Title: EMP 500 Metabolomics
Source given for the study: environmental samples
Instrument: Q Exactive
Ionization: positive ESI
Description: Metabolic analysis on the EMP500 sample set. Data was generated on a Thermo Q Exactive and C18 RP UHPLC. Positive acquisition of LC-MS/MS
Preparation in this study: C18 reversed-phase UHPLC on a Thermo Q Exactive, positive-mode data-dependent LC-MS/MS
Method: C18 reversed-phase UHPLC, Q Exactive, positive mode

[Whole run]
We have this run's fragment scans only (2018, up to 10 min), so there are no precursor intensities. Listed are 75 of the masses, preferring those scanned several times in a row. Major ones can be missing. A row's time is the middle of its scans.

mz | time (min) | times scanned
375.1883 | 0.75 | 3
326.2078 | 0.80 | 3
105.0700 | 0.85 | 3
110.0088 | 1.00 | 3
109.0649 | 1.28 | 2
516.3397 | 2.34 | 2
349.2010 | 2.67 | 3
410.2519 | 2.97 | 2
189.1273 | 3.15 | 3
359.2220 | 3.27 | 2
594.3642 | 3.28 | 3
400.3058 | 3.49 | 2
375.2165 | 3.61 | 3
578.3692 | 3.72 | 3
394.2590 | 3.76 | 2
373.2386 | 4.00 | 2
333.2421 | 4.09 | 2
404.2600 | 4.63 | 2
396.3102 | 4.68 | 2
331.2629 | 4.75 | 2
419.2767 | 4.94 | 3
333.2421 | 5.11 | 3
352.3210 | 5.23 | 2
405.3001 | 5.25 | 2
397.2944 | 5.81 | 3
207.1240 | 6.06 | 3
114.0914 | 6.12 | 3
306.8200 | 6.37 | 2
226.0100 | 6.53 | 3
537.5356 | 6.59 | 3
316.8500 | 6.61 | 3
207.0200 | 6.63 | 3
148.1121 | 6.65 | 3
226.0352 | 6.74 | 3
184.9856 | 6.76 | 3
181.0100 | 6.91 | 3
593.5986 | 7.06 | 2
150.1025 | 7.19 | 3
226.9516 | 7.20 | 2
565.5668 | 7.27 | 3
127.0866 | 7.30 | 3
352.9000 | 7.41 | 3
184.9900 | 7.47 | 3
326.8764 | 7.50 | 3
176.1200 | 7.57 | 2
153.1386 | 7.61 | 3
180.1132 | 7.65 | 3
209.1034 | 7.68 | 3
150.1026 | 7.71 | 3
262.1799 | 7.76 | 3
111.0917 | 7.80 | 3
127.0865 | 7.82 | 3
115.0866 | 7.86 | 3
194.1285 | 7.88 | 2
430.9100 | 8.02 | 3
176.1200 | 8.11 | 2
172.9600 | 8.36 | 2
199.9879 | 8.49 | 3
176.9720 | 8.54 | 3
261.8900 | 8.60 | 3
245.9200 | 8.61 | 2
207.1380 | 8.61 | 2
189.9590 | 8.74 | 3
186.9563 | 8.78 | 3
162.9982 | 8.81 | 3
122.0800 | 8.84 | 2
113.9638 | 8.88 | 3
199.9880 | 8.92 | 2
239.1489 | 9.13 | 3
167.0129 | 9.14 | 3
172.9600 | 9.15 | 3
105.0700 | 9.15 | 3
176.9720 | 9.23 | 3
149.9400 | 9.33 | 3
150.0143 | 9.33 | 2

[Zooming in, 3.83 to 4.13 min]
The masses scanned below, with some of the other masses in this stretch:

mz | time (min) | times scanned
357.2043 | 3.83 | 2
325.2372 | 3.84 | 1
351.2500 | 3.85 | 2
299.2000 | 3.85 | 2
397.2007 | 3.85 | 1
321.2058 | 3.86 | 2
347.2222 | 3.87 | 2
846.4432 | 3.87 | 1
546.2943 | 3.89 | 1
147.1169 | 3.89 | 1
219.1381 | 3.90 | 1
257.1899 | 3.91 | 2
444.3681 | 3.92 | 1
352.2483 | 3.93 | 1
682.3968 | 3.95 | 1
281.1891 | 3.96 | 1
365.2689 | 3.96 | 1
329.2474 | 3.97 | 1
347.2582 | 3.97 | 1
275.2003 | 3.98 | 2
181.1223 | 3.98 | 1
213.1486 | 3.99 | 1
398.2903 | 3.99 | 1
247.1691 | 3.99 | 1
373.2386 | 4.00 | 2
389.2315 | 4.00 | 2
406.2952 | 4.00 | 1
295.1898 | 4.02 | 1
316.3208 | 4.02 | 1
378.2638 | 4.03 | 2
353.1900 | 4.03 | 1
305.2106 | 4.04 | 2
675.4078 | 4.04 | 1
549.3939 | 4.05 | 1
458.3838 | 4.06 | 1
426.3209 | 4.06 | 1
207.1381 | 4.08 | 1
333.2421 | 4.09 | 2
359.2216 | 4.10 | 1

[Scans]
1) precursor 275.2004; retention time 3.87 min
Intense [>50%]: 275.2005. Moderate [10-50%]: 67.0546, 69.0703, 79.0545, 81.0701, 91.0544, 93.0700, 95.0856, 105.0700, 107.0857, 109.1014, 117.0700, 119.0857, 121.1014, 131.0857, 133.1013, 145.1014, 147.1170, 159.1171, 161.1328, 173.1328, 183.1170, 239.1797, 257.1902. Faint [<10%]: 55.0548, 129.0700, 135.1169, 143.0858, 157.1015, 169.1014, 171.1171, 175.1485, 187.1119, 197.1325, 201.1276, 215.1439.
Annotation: Composition C18H27O2+; not identified further. Likely class: Fatty Acyls.
Assigned peaks: 55.0548 C4H7+ | 67.0546 C5H7+ | 69.0703 C5H9+ | 79.0545 C6H7+ | 81.0701 C6H9+ | 91.0544 C7H7+ | 93.0700 C7H9+ | 95.0856 C7H11+ | 105.0700 C8H9+ | 107.0857 C8H11+ | 109.1014 C8H13+ | 117.0700 C9H9+ | 119.0857 C9H11+ | 129.0700 C10H9+ | 135.1169 C10H15+ | 143.0858 C11H11+ | 147.1170 C11H15+ | 157.1015 C12H13+ | 159.1171 C12H15+ | 161.1328 C12H17+ | 171.1171 C13H15+ | 173.1328 C13H17+ | 175.1485 C13H19+ | 187.1119 C13H15O+ (C5H12O lost) | 197.1325 C15H17+ | 201.1276 C14H17O+ (C4H10O lost) | 215.1439 C15H19O+ (C3H8O lost) | 239.1797 C18H23+ (2 H2O lost) | 257.1902 C18H25O+ (H2O lost) | 275.2005 precursor

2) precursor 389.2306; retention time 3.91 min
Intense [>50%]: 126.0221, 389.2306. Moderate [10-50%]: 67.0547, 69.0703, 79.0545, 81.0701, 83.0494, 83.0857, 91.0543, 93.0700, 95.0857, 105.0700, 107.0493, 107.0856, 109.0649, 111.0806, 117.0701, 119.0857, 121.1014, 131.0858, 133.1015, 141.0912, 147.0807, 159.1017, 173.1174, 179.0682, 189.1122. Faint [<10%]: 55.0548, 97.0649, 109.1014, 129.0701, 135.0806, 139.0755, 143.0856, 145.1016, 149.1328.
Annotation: Ion C21H34NaO5+, likely [M+Na]+ of C21H34O5; structure open. A better scan would help confirm this.
Assigned peaks: 55.0548 C4H7+ | 67.0547 C5H7+ | 69.0703 C5H9+ | 79.0545 C6H7+ | 81.0701 C6H9+ | 83.0494 C5H7O+ | 83.0857 C6H11+ | 91.0543 C7H7+ | 93.0700 C7H9+ | 95.0857 C7H11+ | 97.0649 C6H9O+ | 105.0700 C8H9+ | 107.0493 C7H7O+ | 107.0856 C8H11+ | 109.0649 C7H9O+ | 109.1014 C8H13+ | 111.0806 C7H11O+ | 117.0701 C9H9+ | 119.0857 C9H11+ | 129.0701 C10H9+ | 135.0806 C9H11O+ | 139.0755 C8H11O2+ | 141.0912 C8H13O2+ | 143.0856 C11H11+ | 147.0807 C10H11O+ | 149.1328 C11H17+ | 159.1017 C8H15O3+ | 173.1174 C9H17O3+ | 179.0682 C8H12NaO3+ | 189.1122 C9H17O4+ | 389.2306 precursor

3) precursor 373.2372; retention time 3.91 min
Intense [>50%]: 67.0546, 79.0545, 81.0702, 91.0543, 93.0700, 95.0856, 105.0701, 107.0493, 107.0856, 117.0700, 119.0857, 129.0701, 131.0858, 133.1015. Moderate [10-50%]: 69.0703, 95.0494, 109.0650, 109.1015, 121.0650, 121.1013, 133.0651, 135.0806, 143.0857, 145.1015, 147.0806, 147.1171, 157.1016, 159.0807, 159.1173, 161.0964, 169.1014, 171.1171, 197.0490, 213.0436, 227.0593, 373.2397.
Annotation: Ion C23H33O4+, likely [M+H]+ of C23H32O4; structure open.
Assigned peaks: 67.0546 C5H7+ | 69.0703 C5H9+ | 79.0545 C6H7+ | 81.0702 C6H9+ | 91.0543 C7H7+ | 93.0700 C7H9+ | 95.0494 C6H7O+ | 95.0856 C7H11+ | 105.0701 C8H9+ | 107.0493 C7H7O+ | 107.0856 C8H11+ | 109.0650 C7H9O+ | 109.1015 C8H13+ | 117.0700 C9H9+ | 119.0857 C9H11+ | 121.0650 C8H9O+ | 129.0701 C10H9+ | 133.0651 C9H9O+ | 135.0806 C9H11O+ | 143.0857 C11H11+ | 147.0806 C10H11O+ | 147.1171 C11H15+ | 157.1016 C12H13+ | 159.0807 C11H11O+ | 159.1173 C12H15+ | 161.0964 C11H13O+ | 169.1014 C13H13+ | 171.1171 C13H15+ | 373.2397 precursor
Candidates for C23H32O4 [M+H]+, with the chance of each: 16% Prorenoate, CC12CCC(=O)C=C1C1CC1C1C2CCC2(C)C1CCC2(O)CCC(=O)O | 6% CCC=CCC(O)C=CC=CCC=CC=CC(C=O)CC=CCCOC=O | 78% other

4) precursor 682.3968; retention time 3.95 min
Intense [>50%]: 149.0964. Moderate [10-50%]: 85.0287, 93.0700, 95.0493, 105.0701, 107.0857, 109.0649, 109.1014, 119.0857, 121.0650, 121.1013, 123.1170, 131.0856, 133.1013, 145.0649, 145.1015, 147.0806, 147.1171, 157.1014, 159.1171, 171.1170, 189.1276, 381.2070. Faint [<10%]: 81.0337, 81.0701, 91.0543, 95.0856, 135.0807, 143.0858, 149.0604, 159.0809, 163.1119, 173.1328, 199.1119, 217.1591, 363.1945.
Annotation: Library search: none. Formula candidates: C39H56NO9+ 0.11. Low-mass fragments fit 173.1328 C13H17+, 171.1170 C13H15+, 159.1171 C12H15+, 157.1014 C12H13+, 149.0964 C10H13O+, 147.1171 C11H15+, 143.0858 C11H11+, 135.0807 C9H11O+, 123.1170 C9H15+, 119.0857 C9H11+, 109.1014 C8H13+, 107.0857 C8H11+, 105.0701 C8H9+, 95.0856 C7H11+, 93.0700 C7H9+, 91.0543 C7H7+, 85.0287 C4H5O2+, 81.0701 C6H9+, 81.0337 C5H5O+.

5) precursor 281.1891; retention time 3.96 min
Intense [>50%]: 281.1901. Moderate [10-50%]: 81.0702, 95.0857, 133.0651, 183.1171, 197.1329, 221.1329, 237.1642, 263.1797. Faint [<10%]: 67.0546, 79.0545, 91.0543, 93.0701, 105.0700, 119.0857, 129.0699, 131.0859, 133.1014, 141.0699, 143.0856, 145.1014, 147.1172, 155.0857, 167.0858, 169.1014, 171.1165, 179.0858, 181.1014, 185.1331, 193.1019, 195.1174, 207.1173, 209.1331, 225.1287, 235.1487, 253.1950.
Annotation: Composition C20H25O+; not identified further.
Assigned peaks: 67.0546 C5H7+ | 79.0545 C6H7+ | 81.0702 C6H9+ | 91.0543 C7H7+ | 93.0701 C7H9+ | 95.0857 C7H11+ | 105.0700 C8H9+ | 119.0857 C9H11+ | 129.0699 C10H9+ | 133.0651 C9H9O+ | 141.0699 C11H9+ | 143.0856 C11H11+ | 147.1172 C11H15+ | 155.0857 C12H11+ | 167.0858 C13H11+ | 169.1014 C13H13+ | 171.1165 C13H15+ | 179.0858 C14H11+ | 181.1014 C14H13+ | 183.1171 C14H15+ (C6H10O lost) | 185.1331 C14H17+ (C6H8O lost) | 193.1019 C15H13+ (C5H12O lost) | 195.1174 C15H15+ (C5H10O lost) | 197.1329 C15H17+ (C5H8O lost) | 207.1173 C16H15+ (C4H10O lost) | 209.1331 C16H17+ (C4H8O lost) | 221.1329 C17H17+ (C3H8O lost) | 225.1287 C16H17O+ (C4H8 lost) | 235.1487 C18H19+ (C2H6O lost) | 237.1642 C18H21+ (C2H4O lost) | 253.1950 C19H25+ (CO lost) | 263.1797 C20H23+ (H2O lost) | 281.1901 precursor

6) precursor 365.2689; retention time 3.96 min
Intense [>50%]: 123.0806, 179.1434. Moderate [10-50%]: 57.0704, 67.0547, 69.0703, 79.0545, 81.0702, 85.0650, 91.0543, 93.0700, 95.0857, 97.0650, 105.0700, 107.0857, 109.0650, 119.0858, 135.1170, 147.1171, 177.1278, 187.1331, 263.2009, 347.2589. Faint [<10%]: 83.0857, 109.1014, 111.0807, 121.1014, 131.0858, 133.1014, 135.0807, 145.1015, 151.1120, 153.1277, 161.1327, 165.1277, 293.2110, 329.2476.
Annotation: Composition C22H37O4+; not identified further.
Assigned peaks: 57.0704 C4H9+ | 67.0547 C5H7+ | 69.0703 C5H9+ | 79.0545 C6H7+ | 81.0702 C6H9+ | 83.0857 C6H11+ | 85.0650 C5H9O+ | 91.0543 C7H7+ | 93.0700 C7H9+ | 95.0857 C7H11+ | 97.0650 C6H9O+ | 105.0700 C8H9+ | 107.0857 C8H11+ | 109.0650 C7H9O+ | 109.1014 C8H13+ | 111.0807 C7H11O+ | 119.0858 C9H11+ | 123.0806 C8H11O+ | 135.0807 C9H11O+ | 135.1170 C10H15+ | 147.1171 C11H15+ | 151.1120 C10H15O+ | 153.1277 C10H17O+ | 161.1327 C12H17+ | 165.1277 C11H17O+ | 177.1278 C12H17O+ | 179.1434 C12H19O+ | 187.1331 C10H19O3+ | 263.2009 C17H27O2+ | 293.2110 C18H29O3+ (C4H8O lost) | 329.2476 C22H33O2+ (2 H2O lost) | 347.2589 C22H35O3+ (H2O lost)

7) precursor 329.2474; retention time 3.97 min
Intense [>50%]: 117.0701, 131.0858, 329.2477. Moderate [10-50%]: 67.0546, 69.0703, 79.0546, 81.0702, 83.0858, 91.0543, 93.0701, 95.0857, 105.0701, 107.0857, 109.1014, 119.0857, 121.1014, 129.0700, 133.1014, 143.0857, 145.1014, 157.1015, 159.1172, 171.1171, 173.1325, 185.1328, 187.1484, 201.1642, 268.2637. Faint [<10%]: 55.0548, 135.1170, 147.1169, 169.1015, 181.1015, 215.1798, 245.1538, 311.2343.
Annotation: Composition C22H33O2+; not identified further.
Assigned peaks: 55.0548 C4H7+ | 67.0546 C5H7+ | 69.0703 C5H9+ | 79.0546 C6H7+ | 81.0702 C6H9+ | 83.0858 C6H11+ | 91.0543 C7H7+ | 93.0701 C7H9+ | 95.0857 C7H11+ | 105.0701 C8H9+ | 107.0857 C8H11+ | 109.1014 C8H13+ | 117.0701 C9H9+ | 119.0857 C9H11+ | 129.0700 C10H9+ | 135.1170 C10H15+ | 143.0857 C11H11+ | 147.1169 C11H15+ | 157.1015 C12H13+ | 159.1172 C12H15+ | 169.1015 C13H13+ | 171.1171 C13H15+ | 173.1325 C13H17+ | 185.1328 C14H17+ | 187.1484 C14H19+ | 201.1642 C15H21+ | 215.1798 C16H23+ | 245.1538 C16H21O2+ (C6H12 lost) | 329.2477 precursor

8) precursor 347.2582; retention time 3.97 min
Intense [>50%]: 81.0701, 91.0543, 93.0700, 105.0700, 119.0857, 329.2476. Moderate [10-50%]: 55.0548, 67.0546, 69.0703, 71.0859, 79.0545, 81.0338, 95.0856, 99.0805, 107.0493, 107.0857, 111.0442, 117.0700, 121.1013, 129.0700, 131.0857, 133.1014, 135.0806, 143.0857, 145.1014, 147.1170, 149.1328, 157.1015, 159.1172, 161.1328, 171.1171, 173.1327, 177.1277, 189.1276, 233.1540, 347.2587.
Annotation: Composition C22H35O3+; not identified further.
Assigned peaks: 55.0548 C4H7+ | 67.0546 C5H7+ | 69.0703 C5H9+ | 71.0859 C5H11+ | 79.0545 C6H7+ | 81.0338 C5H5O+ | 81.0701 C6H9+ | 91.0543 C7H7+ | 93.0700 C7H9+ | 95.0856 C7H11+ | 99.0805 C6H11O+ | 105.0700 C8H9+ | 107.0493 C7H7O+ | 107.0857 C8H11+ | 111.0442 C6H7O2+ | 117.0700 C9H9+ | 119.0857 C9H11+ | 129.0700 C10H9+ | 135.0806 C9H11O+ | 143.0857 C11H11+ | 147.1170 C11H15+ | 149.1328 C11H17+ | 157.1015 C12H13+ | 159.1172 C12H15+ | 161.1328 C12H17+ | 171.1171 C13H15+ | 173.1327 C13H17+ | 177.1277 C12H17O+ | 189.1276 C13H17O+ | 233.1540 C15H21O2+ | 329.2476 C22H33O2+ (H2O lost) | 347.2587 precursor

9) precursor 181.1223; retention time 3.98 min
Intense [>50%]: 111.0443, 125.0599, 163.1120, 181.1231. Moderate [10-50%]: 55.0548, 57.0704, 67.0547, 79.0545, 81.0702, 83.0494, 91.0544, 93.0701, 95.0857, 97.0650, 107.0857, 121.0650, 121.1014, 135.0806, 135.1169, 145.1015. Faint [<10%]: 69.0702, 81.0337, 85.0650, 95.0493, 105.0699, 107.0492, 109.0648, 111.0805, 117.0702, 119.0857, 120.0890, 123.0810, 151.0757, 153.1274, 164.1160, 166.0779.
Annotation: Composition C11H17O2+; not identified further.
Assigned peaks: 55.0548 C4H7+ | 57.0704 C4H9+ | 67.0547 C5H7+ | 69.0702 C5H9+ | 79.0545 C6H7+ | 81.0337 C5H5O+ | 81.0702 C6H9+ | 83.0494 C5H7O+ (C6H10O lost) | 85.0650 C5H9O+ (C6H8O lost) | 91.0544 C7H7+ (C4H10O2 lost) | 93.0701 C7H9+ (C4H8O2 lost) | 95.0493 C6H7O+ (C5H10O lost) | 95.0857 C7H11+ (C4H6O2 lost) | 97.0650 C6H9O+ (C5H8O lost) | 105.0699 C8H9+ (C3H8O2 lost) | 107.0492 C7H7O+ (C4H10O lost) | 107.0857 C8H11+ (C3H6O2 lost) | 109.0648 C7H9O+ (C4H8O lost) | 111.0443 C6H7O2+ (C5H10 lost) | 111.0805 C7H11O+ (C4H6O lost) | 117.0702 C9H9+ | 119.0857 C9H11+ (C2H6O2 lost) | 121.0650 C8H9O+ (C3H8O lost) | 123.0810 C8H11O+ (C3H6O lost) | 125.0599 C7H9O2+ (C4H8 lost) | 135.0806 C9H11O+ (C2H6O lost) | 135.1169 C10H15+ (CH2O2 lost) | 151.0757 C9H11O2+ (C2H6 lost) | 153.1274 C10H17O+ (CO lost) | 163.1120 C11H15O+ (H2O lost) | 181.1231 precursor

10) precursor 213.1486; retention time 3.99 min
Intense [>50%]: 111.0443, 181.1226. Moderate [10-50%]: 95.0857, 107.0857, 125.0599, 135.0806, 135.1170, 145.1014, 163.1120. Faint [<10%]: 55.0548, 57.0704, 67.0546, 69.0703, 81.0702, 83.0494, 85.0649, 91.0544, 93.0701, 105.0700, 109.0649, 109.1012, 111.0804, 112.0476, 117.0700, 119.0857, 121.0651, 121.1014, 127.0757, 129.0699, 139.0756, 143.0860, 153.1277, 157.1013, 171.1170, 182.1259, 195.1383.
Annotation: Composition C12H21O3+; not identified further.
Assigned peaks: 55.0548 C4H7+ | 57.0704 C4H9+ | 81.0702 C6H9+ | 83.0494 C5H7O+ | 85.0649 C5H9O+ | 93.0701 C7H9+ | 95.0857 C7H11+ | 107.0857 C8H11+ | 109.1012 C8H13+ | 111.0443 C6H7O2+ | 125.0599 C7H9O2+ (C5H12O lost) | 135.0806 C9H11O+ | 135.1170 C10H15+ (C2H6O3 lost) | 139.0756 C8H11O2+ (C4H10O lost) | 153.1277 C10H17O+ (C2H4O2 lost) | 163.1120 C11H15O+ | 181.1226 C11H17O2+ (CH4O lost) | 195.1383 C12H19O2+ (H2O lost)

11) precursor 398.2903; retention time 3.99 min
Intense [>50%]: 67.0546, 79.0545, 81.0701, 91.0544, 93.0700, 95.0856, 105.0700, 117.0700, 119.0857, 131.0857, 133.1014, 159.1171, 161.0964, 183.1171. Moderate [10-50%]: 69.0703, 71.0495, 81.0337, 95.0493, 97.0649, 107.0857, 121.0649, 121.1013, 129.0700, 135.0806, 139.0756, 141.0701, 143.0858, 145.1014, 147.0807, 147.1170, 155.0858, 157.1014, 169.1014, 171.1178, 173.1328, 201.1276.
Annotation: Ion C22H40NO5+, likely [M+NH4]+ of C22H36O5; structure open.
Assigned peaks: 67.0546 C5H7+ | 69.0703 C5H9+ | 71.0495 C4H7O+ | 79.0545 C6H7+ | 81.0337 C5H5O+ | 81.0701 C6H9+ | 91.0544 C7H7+ | 93.0700 C7H9+ | 95.0493 C6H7O+ | 95.0856 C7H11+ | 97.0649 C6H9O+ | 105.0700 C8H9+ | 107.0857 C8H11+ | 117.0700 C9H9+ | 119.0857 C9H11+ | 121.0649 C8H9O+ | 129.0700 C10H9+ | 135.0806 C9H11O+ | 139.0756 C8H11O2+ | 141.0701 C11H9+ | 143.0858 C11H11+ | 147.0807 C10H11O+ | 147.1170 C11H15+ | 155.0858 C12H11+ | 157.1014 C12H13+ | 159.1171 C12H15+ | 161.0964 C11H13O+ | 169.1014 C13H13+ | 171.1178 C13H15+ | 173.1328 C13H17+ | 183.1171 C14H15+ | 201.1276 C14H17O+

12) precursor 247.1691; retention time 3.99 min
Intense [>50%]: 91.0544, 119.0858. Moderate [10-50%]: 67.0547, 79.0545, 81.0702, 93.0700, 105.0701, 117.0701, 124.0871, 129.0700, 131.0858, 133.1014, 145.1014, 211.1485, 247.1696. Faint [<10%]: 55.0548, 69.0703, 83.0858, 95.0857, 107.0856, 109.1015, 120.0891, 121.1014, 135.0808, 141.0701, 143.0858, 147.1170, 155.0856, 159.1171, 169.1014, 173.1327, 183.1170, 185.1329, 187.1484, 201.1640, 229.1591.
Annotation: Composition C16H23O2+; not identified further.
Assigned peaks: 55.0548 C4H7+ | 67.0547 C5H7+ | 69.0703 C5H9+ | 79.0545 C6H7+ | 81.0702 C6H9+ | 83.0858 C6H11+ | 91.0544 C7H7+ | 93.0700 C7H9+ | 95.0857 C7H11+ | 105.0701 C8H9+ | 107.0856 C8H11+ | 117.0701 C9H9+ | 119.0858 C9H11+ | 129.0700 C10H9+ | 143.0858 C11H11+ | 147.1170 C11H15+ | 159.1171 C12H15+ (C4H8O2 lost) | 169.1014 C13H13+ | 173.1327 C13H17+ (C3H6O2 lost) | 183.1170 C14H15+ | 187.1484 C14H19+ (C2H4O2 lost) | 201.1640 C15H21+ (CH2O2 lost) | 211.1485 C16H19+ (2 H2O lost) | 229.1591 C16H21O+ (H2O lost) | 247.1696 precursor

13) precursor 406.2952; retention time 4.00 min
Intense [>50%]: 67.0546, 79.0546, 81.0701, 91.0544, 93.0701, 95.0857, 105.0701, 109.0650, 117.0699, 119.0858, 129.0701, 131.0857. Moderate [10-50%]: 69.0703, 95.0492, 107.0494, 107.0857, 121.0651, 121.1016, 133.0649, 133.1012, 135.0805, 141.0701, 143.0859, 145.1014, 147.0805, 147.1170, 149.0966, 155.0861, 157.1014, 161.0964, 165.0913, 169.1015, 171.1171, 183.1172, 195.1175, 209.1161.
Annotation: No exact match. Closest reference: 7-hydroxy-1,4a-dimethyl-9-oxo-7-propan-2-yl-2,3,4,4b,5,6,10,10a-octahydrophenanthrene-1-carboxylic acid, CC(C)C1(O)C=C2C(=O)CC3C(C)(C(=O)O)CCCC3(C)C2CC1 ([M+NH4]+ 352.2482), shifted by +54.0470 (+C4H6). Likely C24H36O4, observed as [M+NH4]+. Treat the relationship as a lead only.
Assigned peaks: 67.0546 C5H7+ | 69.0703 C5H9+ | 79.0546 C6H7+ | 81.0701 C6H9+ | 91.0544 C7H7+ | 93.0701 C7H9+ | 95.0492 C6H7O+ | 95.0857 C7H11+ | 105.0701 C8H9+ | 107.0857 C8H11+ | 109.0650 C7H9O+ | 117.0699 C9H9+ | 119.0858 C9H11+ | 121.0651 C8H9O+ | 129.0701 C10H9+ | 135.0805 C9H11O+ | 143.0859 C11H11+ | 147.0805 C10H11O+ | 147.1170 C11H15+ | 149.0966 C10H13O+ | 155.0861 C12H11+ | 157.1014 C12H13+ | 169.1015 C13H13+ | 171.1171 C13H15+ | 183.1172 C14H15+

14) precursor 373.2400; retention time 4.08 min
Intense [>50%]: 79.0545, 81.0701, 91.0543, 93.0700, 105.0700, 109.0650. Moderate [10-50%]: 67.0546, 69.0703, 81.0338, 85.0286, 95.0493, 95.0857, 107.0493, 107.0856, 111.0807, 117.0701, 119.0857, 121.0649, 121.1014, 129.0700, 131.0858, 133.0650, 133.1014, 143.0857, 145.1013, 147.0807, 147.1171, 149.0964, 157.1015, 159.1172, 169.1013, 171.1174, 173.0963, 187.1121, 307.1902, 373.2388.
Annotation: Ion C23H33O4+, likely [M+H]+ of C23H32O4; structure open.
Assigned peaks: 67.0546 C5H7+ | 69.0703 C5H9+ | 79.0545 C6H7+ | 81.0338 C5H5O+ | 81.0701 C6H9+ | 85.0286 C4H5O2+ | 91.0543 C7H7+ | 93.0700 C7H9+ | 95.0493 C6H7O+ | 95.0857 C7H11+ | 105.0700 C8H9+ | 107.0493 C7H7O+ | 107.0856 C8H11+ | 109.0650 C7H9O+ | 111.0807 C7H11O+ | 117.0701 C9H9+ | 119.0857 C9H11+ | 121.0649 C8H9O+ | 129.0700 C10H9+ | 133.0650 C9H9O+ | 143.0857 C11H11+ | 147.0807 C10H11O+ | 147.1171 C11H15+ | 149.0964 C10H13O+ | 157.1015 C12H13+ | 159.1172 C12H15+ | 169.1013 C13H13+ | 171.1174 C13H15+ | 173.0963 C12H13O+ | 187.1121 C13H15O+ | 307.1902 C18H27O4+ (C5H6 lost) | 373.2388 precursor
Candidates for C23H32O4 [M+H]+, with the chance of each: 20% Prorenoate, CC12CCC(=O)C=C1C1CC1C1C2CCC2(C)C1CCC2(O)CCC(=O)O | 80% other

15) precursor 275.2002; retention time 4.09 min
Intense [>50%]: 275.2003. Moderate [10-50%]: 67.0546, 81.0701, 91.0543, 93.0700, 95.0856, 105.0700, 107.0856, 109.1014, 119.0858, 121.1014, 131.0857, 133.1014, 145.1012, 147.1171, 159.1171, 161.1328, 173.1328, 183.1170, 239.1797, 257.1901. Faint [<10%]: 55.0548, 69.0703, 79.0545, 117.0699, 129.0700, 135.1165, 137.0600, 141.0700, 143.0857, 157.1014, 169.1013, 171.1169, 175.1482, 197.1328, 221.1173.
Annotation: Composition C18H27O2+; not identified further. Likely class: Fatty Acyls.
Assigned peaks: 55.0548 C4H7+ | 67.0546 C5H7+ | 69.0703 C5H9+ | 79.0545 C6H7+ | 81.0701 C6H9+ | 91.0543 C7H7+ | 93.0700 C7H9+ | 95.0856 C7H11+ | 105.0700 C8H9+ | 107.0856 C8H11+ | 109.1014 C8H13+ | 117.0699 C9H9+ | 119.0858 C9H11+ | 129.0700 C10H9+ | 135.1165 C10H15+ | 137.0600 C8H9O2+ | 141.0700 C11H9+ | 143.0857 C11H11+ | 147.1171 C11H15+ | 157.1014 C12H13+ | 159.1171 C12H15+ | 161.1328 C12H17+ | 171.1169 C13H15+ | 173.1328 C13H17+ | 175.1482 C13H19+ | 197.1328 C15H17+ | 239.1797 C18H23+ (2 H2O lost) | 257.1901 C18H25O+ (H2O lost) | 275.2003 precursor

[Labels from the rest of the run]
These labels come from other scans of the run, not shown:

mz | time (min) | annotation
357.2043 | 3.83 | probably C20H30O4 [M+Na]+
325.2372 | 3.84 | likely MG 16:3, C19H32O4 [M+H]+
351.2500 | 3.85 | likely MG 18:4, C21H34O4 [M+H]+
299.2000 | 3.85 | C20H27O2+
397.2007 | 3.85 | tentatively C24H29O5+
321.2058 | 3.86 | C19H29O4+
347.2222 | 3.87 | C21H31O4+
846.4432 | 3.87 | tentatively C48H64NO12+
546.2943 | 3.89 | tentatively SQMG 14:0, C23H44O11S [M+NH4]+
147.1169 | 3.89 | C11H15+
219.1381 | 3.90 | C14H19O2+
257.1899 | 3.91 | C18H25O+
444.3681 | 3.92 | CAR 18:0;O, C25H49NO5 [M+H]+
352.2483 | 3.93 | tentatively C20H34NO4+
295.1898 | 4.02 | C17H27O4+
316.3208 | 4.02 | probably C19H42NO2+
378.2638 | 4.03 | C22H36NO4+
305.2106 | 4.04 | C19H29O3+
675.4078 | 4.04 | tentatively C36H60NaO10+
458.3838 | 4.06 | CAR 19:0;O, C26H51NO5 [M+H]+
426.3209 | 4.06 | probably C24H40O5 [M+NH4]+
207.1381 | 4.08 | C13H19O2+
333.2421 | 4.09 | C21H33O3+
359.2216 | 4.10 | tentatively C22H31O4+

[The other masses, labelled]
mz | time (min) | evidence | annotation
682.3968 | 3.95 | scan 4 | unlabelled
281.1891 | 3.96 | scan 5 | C20H25O+
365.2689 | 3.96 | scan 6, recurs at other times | C22H37O4+ (perhaps background, or a peak's tail)
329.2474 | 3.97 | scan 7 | C22H33O2+
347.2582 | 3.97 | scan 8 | C22H35O3+
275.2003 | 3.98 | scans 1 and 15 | C18H27O2+
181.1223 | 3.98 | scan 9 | C11H17O2+
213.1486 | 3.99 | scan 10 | C12H21O3+
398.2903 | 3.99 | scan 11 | probably C22H36O5 [M+NH4]+
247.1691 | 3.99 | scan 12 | C16H23O2+
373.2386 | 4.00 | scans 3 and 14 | probably C23H32O4 [M+H]+
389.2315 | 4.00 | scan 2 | probably C21H34O5 [M+Na]+
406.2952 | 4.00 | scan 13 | probably C24H36O4 [M+NH4]+
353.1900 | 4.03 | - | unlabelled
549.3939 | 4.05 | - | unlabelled